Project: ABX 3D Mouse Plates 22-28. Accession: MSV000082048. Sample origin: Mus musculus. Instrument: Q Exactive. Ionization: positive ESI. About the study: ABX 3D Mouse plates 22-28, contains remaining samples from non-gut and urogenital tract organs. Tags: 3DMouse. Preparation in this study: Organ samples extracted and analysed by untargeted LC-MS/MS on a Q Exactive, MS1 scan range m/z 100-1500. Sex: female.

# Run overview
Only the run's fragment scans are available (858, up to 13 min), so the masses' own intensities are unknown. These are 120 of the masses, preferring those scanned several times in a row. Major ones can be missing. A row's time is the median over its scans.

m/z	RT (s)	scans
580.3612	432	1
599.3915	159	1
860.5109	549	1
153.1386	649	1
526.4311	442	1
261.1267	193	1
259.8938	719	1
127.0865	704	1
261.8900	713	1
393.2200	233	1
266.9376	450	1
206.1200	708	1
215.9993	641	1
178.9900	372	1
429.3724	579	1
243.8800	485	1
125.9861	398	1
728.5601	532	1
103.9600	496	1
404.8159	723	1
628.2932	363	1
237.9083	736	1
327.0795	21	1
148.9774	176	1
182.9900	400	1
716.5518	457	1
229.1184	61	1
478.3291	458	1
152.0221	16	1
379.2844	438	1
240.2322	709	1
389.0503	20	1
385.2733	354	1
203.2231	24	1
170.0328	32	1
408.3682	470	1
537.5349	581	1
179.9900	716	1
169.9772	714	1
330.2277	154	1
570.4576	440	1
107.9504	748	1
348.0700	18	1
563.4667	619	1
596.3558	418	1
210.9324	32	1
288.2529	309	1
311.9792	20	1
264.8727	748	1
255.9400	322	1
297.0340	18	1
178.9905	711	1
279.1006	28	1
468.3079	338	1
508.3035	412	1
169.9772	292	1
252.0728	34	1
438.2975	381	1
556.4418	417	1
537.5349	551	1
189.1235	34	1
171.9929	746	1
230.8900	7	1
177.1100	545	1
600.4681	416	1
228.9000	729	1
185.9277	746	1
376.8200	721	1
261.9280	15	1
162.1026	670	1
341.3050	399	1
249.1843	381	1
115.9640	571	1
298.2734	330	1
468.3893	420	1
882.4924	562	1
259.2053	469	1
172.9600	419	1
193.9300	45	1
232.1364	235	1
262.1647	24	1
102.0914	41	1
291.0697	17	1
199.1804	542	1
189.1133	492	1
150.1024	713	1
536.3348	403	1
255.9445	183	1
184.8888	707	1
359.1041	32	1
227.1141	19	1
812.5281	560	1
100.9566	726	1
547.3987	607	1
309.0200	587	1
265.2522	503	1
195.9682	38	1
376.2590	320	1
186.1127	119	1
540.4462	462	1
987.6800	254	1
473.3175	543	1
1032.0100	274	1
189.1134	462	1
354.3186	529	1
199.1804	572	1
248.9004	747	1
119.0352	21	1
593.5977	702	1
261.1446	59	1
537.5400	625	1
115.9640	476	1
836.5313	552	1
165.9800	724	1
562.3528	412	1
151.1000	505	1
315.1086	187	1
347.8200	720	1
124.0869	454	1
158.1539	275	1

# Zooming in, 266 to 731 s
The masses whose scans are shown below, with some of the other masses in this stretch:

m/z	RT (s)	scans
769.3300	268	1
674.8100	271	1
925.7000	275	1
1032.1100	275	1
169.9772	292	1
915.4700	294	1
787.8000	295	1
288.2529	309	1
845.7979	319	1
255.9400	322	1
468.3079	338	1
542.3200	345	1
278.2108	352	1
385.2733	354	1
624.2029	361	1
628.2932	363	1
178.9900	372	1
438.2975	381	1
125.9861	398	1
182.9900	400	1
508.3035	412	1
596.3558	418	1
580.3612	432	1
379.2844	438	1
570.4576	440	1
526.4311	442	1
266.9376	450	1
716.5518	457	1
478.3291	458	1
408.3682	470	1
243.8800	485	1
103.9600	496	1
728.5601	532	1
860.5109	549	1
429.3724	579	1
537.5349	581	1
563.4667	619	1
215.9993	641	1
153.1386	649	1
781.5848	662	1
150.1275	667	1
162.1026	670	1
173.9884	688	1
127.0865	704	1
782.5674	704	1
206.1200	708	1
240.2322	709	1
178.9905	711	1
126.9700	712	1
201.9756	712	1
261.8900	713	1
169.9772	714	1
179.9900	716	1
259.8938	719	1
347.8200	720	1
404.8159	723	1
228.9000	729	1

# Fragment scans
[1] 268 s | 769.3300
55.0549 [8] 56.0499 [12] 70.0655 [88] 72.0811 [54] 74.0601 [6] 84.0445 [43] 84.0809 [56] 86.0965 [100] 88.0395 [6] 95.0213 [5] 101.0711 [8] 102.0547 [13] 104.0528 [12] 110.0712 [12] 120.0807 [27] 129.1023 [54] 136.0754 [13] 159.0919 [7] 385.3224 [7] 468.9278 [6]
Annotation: By mass alone: 159.0919 C10H11N2+, 136.0754 C8H10NO+, 129.1023 C6H13N2O+, 120.0807 C8H10N+, 110.0712 C5H8N3+, 102.0547 C4H8NO2+, 101.0711 C4H9N2O+, 88.0395 C3H6NO2+, 86.0965 C5H12N+, 84.0809 C5H10N+, 84.0445 C4H6NO+, 74.0601 C3H8NO+, 72.0811 C4H10N+, 70.0655 C4H8N+, 56.0499 C3H6N+, 55.0549 C4H7+.

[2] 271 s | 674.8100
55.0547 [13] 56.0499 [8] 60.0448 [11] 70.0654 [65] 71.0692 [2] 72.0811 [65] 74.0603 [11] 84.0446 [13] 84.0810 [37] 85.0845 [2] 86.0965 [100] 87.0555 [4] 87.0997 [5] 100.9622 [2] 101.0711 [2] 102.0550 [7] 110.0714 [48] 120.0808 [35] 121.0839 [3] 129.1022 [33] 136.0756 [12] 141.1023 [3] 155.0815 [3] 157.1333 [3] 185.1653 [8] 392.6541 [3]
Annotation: By mass alone: 136.0756 C8H10NO+, 129.1022 C6H13N2O+, 120.0808 C8H10N+, 110.0714 C5H8N3+, 102.0550 C4H8NO2+, 86.0965 C5H12N+, 84.0810 C5H10N+, 84.0446 C4H6NO+, 74.0603 C3H8NO+, 72.0811 C4H10N+, 70.0654 C4H8N+, 60.0448 C2H6NO+, 56.0499 C3H6N+, 55.0547 C4H7+.

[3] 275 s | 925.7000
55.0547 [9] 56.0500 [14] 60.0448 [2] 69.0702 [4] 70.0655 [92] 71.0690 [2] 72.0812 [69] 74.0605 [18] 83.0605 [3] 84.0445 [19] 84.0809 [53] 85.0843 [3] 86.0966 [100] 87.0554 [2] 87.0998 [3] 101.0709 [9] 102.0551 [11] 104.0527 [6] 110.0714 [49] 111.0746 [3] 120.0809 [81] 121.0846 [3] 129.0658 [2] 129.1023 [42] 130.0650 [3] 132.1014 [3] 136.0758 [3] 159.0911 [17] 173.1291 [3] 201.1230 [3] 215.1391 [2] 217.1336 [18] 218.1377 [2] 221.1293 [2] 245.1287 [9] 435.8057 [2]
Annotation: By mass alone: 159.0911 C10H11N2+, 129.1023 C6H13N2O+, 120.0809 C8H10N+, 110.0714 C5H8N3+, 102.0551 C4H8NO2+, 101.0709 C4H9N2O+, 86.0966 C5H12N+, 84.0809 C5H10N+, 84.0445 C4H6NO+, 74.0605 C3H8NO+, 72.0812 C4H10N+, 70.0655 C4H8N+, 56.0500 C3H6N+, 55.0547 C4H7+.

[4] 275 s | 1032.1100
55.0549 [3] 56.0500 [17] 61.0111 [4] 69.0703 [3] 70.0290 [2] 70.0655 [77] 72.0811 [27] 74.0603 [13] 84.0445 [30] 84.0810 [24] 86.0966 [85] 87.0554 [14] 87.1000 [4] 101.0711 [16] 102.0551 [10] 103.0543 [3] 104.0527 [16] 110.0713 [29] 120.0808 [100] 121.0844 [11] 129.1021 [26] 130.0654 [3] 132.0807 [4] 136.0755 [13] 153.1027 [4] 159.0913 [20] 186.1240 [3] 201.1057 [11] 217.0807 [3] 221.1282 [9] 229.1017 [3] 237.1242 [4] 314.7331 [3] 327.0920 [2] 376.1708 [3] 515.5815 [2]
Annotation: By mass alone: 159.0913 C10H11N2+, 136.0755 C8H10NO+, 129.1021 C6H13N2O+, 120.0808 C8H10N+, 110.0713 C5H8N3+, 102.0551 C4H8NO2+, 101.0711 C4H9N2O+, 87.0554 C3H7N2O+, 86.0966 C5H12N+, 84.0810 C5H10N+, 84.0445 C4H6NO+, 74.0603 C3H8NO+, 72.0811 C4H10N+, 70.0655 C4H8N+, 56.0500 C3H6N+.

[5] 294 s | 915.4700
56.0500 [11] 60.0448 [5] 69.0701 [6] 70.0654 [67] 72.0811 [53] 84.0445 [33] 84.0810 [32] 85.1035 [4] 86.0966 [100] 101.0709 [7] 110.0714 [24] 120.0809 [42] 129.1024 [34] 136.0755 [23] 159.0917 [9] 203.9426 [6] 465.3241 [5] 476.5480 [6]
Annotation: By mass alone: 159.0917 C10H11N2+, 136.0755 C8H10NO+, 129.1024 C6H13N2O+, 120.0809 C8H10N+, 110.0714 C5H8N3+, 101.0709 C4H9N2O+, 86.0966 C5H12N+, 84.0810 C5H10N+, 84.0445 C4H6NO+, 72.0811 C4H10N+, 70.0654 C4H8N+, 69.0701 C5H9+, 60.0448 C2H6NO+, 56.0500 C3H6N+.

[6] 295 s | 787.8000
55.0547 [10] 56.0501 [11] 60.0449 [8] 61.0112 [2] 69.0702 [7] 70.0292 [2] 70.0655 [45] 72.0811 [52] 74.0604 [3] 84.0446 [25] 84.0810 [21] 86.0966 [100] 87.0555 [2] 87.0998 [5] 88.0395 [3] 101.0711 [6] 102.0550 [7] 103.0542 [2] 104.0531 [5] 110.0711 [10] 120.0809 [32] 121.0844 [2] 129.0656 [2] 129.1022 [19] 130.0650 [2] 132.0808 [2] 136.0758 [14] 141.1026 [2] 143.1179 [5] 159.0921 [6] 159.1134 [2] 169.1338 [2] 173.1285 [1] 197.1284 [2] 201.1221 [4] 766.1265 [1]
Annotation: By mass alone: 159.0921 C10H11N2+, 136.0758 C8H10NO+, 129.1022 C6H13N2O+, 120.0809 C8H10N+, 110.0711 C5H8N3+, 102.0550 C4H8NO2+, 101.0711 C4H9N2O+, 86.0966 C5H12N+, 84.0810 C5H10N+, 84.0446 C4H6NO+, 72.0811 C4H10N+, 70.0655 C4H8N+, 69.0702 C5H9+, 60.0449 C2H6NO+, 56.0501 C3H6N+, 55.0547 C4H7+.

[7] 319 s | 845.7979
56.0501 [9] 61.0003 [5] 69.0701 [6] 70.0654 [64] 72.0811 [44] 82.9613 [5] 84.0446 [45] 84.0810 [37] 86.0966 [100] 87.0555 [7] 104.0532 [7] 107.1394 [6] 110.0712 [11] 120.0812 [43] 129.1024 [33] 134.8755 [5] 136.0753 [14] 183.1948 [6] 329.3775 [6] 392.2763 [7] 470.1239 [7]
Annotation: By mass alone: 129.1024 C6H13N2O+, 120.0812 C8H10N+, 110.0712 C5H8N3+, 87.0555 C3H7N2O+, 86.0966 C5H12N+, 84.0810 C5H10N+, 84.0446 C4H6NO+, 72.0811 C4H10N+, 70.0654 C4H8N+, 69.0701 C5H9+, 56.0501 C3H6N+.

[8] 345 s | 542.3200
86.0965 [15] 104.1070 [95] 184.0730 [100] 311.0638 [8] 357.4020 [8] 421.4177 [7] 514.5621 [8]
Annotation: Tentative composition C26H50NNaO7P+. This ion alone may not settle the call.
Peak assignments: 86.0965: C5H12N+ | 104.1070: C5H14NO+

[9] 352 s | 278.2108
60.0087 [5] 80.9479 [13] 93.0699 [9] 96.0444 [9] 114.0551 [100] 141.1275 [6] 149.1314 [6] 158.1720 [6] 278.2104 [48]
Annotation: By mass alone: 141.1275 C9H17O+, 114.0551 C5H8NO2+, 96.0444 C5H6NO+, 93.0699 C7H9+. Formula candidates: C17H28NO2+ 0.40.

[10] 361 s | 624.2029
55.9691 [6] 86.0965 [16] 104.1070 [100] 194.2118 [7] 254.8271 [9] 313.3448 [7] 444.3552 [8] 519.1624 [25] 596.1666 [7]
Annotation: By mass alone: 104.1070 C5H14NO+, 86.0965 C5H12N+. Formula candidates: C27H34N3O14+ 0.26.

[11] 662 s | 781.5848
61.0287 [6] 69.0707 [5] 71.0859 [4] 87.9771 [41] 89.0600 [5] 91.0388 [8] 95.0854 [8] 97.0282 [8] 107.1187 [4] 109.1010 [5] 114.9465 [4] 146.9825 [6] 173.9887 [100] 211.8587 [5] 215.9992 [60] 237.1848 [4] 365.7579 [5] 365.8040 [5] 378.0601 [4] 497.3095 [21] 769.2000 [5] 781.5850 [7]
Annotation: By mass alone: 97.0282 C5H5O2+, 95.0854 C7H11+, 91.0388 C3H7O3+, 61.0287 C2H5O2+.

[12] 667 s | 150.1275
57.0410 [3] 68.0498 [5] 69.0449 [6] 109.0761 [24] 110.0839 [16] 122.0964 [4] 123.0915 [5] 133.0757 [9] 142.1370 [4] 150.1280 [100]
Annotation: Ion formula C10H16N+; adduct and structure open.

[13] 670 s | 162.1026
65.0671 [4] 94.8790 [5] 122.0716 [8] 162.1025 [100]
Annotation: C9H12N3+; most likely C9H11N3 as [M+H]+. No structure assigned.

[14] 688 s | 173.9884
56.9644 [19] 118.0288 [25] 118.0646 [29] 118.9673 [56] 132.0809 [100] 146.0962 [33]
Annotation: Unknown.

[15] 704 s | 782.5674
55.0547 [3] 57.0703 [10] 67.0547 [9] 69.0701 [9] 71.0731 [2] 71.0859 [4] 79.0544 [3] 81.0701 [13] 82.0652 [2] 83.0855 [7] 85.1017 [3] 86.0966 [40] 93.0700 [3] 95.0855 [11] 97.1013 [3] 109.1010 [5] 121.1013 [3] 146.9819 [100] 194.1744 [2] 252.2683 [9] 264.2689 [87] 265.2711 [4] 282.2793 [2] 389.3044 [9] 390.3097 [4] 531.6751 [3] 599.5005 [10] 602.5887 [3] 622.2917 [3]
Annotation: Probably PC 34:1, C42H82NO8P, as [M+Na]+. This scan alone may not settle the call.
Peak assignments: 57.0703: C4H9+ | 67.0547: C5H7+ | 69.0701: C5H9+ | 81.0701: C6H9+ | 83.0855: C6H11+ | 86.0966: C5H12N+ | 95.0855: C7H11+ | 109.1010: C8H13+ | 146.9819: C2H5NaO4P+ | 252.2683: C17H34N+ | 264.2689: C18H34N+ | 389.3044: C25H41O3+ | 599.5005: C37H68NaO4+

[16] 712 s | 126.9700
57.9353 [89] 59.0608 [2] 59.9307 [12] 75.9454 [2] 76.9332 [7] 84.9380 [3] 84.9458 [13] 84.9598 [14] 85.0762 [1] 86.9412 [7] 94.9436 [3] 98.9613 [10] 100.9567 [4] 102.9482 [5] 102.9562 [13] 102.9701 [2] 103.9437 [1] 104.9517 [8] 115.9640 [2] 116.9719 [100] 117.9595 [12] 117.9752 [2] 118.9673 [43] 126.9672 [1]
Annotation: Likely inorganic or metal-containing ion.

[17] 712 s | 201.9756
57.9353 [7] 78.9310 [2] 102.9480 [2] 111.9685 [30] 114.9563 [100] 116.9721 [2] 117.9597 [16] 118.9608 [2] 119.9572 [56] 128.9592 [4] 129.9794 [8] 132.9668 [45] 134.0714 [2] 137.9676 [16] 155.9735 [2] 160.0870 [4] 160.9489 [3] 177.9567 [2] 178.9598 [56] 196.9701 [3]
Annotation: Likely inorganic or metal-containing ion.

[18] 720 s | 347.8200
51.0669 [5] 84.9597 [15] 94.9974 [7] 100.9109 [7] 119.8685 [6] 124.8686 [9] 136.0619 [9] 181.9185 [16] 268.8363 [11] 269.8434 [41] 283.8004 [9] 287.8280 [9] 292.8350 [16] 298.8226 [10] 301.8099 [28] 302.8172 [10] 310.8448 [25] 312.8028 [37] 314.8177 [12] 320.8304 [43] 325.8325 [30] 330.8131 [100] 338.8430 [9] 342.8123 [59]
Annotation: Likely inorganic or metal-containing ion.

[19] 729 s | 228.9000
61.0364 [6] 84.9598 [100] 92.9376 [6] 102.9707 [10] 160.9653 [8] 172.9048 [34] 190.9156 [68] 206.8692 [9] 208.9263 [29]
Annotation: Likely inorganic or metal-containing ion.

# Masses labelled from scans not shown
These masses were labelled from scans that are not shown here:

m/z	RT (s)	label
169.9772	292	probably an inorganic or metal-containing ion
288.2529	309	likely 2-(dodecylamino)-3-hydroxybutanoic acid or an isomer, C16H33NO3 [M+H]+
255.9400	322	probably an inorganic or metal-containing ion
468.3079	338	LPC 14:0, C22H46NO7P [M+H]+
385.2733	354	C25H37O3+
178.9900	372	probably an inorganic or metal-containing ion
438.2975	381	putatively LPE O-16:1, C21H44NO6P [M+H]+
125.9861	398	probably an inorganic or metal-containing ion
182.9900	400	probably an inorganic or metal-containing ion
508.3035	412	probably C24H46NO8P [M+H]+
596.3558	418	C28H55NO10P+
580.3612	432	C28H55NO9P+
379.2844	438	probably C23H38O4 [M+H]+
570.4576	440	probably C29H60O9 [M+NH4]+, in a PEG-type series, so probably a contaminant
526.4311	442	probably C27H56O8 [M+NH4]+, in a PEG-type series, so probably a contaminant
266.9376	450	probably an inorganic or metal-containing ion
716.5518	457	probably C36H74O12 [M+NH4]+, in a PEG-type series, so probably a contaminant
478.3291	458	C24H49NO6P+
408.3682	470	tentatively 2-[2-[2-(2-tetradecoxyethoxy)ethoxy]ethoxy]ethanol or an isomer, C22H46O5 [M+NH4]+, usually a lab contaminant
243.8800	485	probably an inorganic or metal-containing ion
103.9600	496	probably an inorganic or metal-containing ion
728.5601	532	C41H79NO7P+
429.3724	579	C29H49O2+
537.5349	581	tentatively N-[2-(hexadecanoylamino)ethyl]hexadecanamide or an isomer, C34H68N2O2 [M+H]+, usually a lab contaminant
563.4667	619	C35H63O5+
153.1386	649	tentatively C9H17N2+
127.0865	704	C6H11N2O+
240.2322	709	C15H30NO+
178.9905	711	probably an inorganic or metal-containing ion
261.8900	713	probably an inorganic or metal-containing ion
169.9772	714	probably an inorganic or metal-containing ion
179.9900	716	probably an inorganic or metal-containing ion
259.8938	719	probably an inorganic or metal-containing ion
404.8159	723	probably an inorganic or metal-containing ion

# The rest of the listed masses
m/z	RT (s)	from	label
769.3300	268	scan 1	unknown
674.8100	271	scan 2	unknown
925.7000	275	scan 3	unknown
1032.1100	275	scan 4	unknown
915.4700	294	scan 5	unknown
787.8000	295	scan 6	unknown
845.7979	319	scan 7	unknown
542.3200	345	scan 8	tentatively C26H50NNaO7P+
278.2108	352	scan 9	unknown
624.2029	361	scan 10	unknown
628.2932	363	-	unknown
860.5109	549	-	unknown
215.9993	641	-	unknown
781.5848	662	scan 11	unknown
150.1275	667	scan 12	probably C10H16N+
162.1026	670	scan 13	probably C9H11N3 [M+H]+
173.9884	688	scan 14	unknown
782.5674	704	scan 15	likely PC 34:1, C42H82NO8P [M+Na]+
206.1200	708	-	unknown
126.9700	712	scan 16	probably an inorganic or metal-containing ion
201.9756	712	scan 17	probably an inorganic or metal-containing ion
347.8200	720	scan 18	probably an inorganic or metal-containing ion
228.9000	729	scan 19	probably an inorganic or metal-containing ion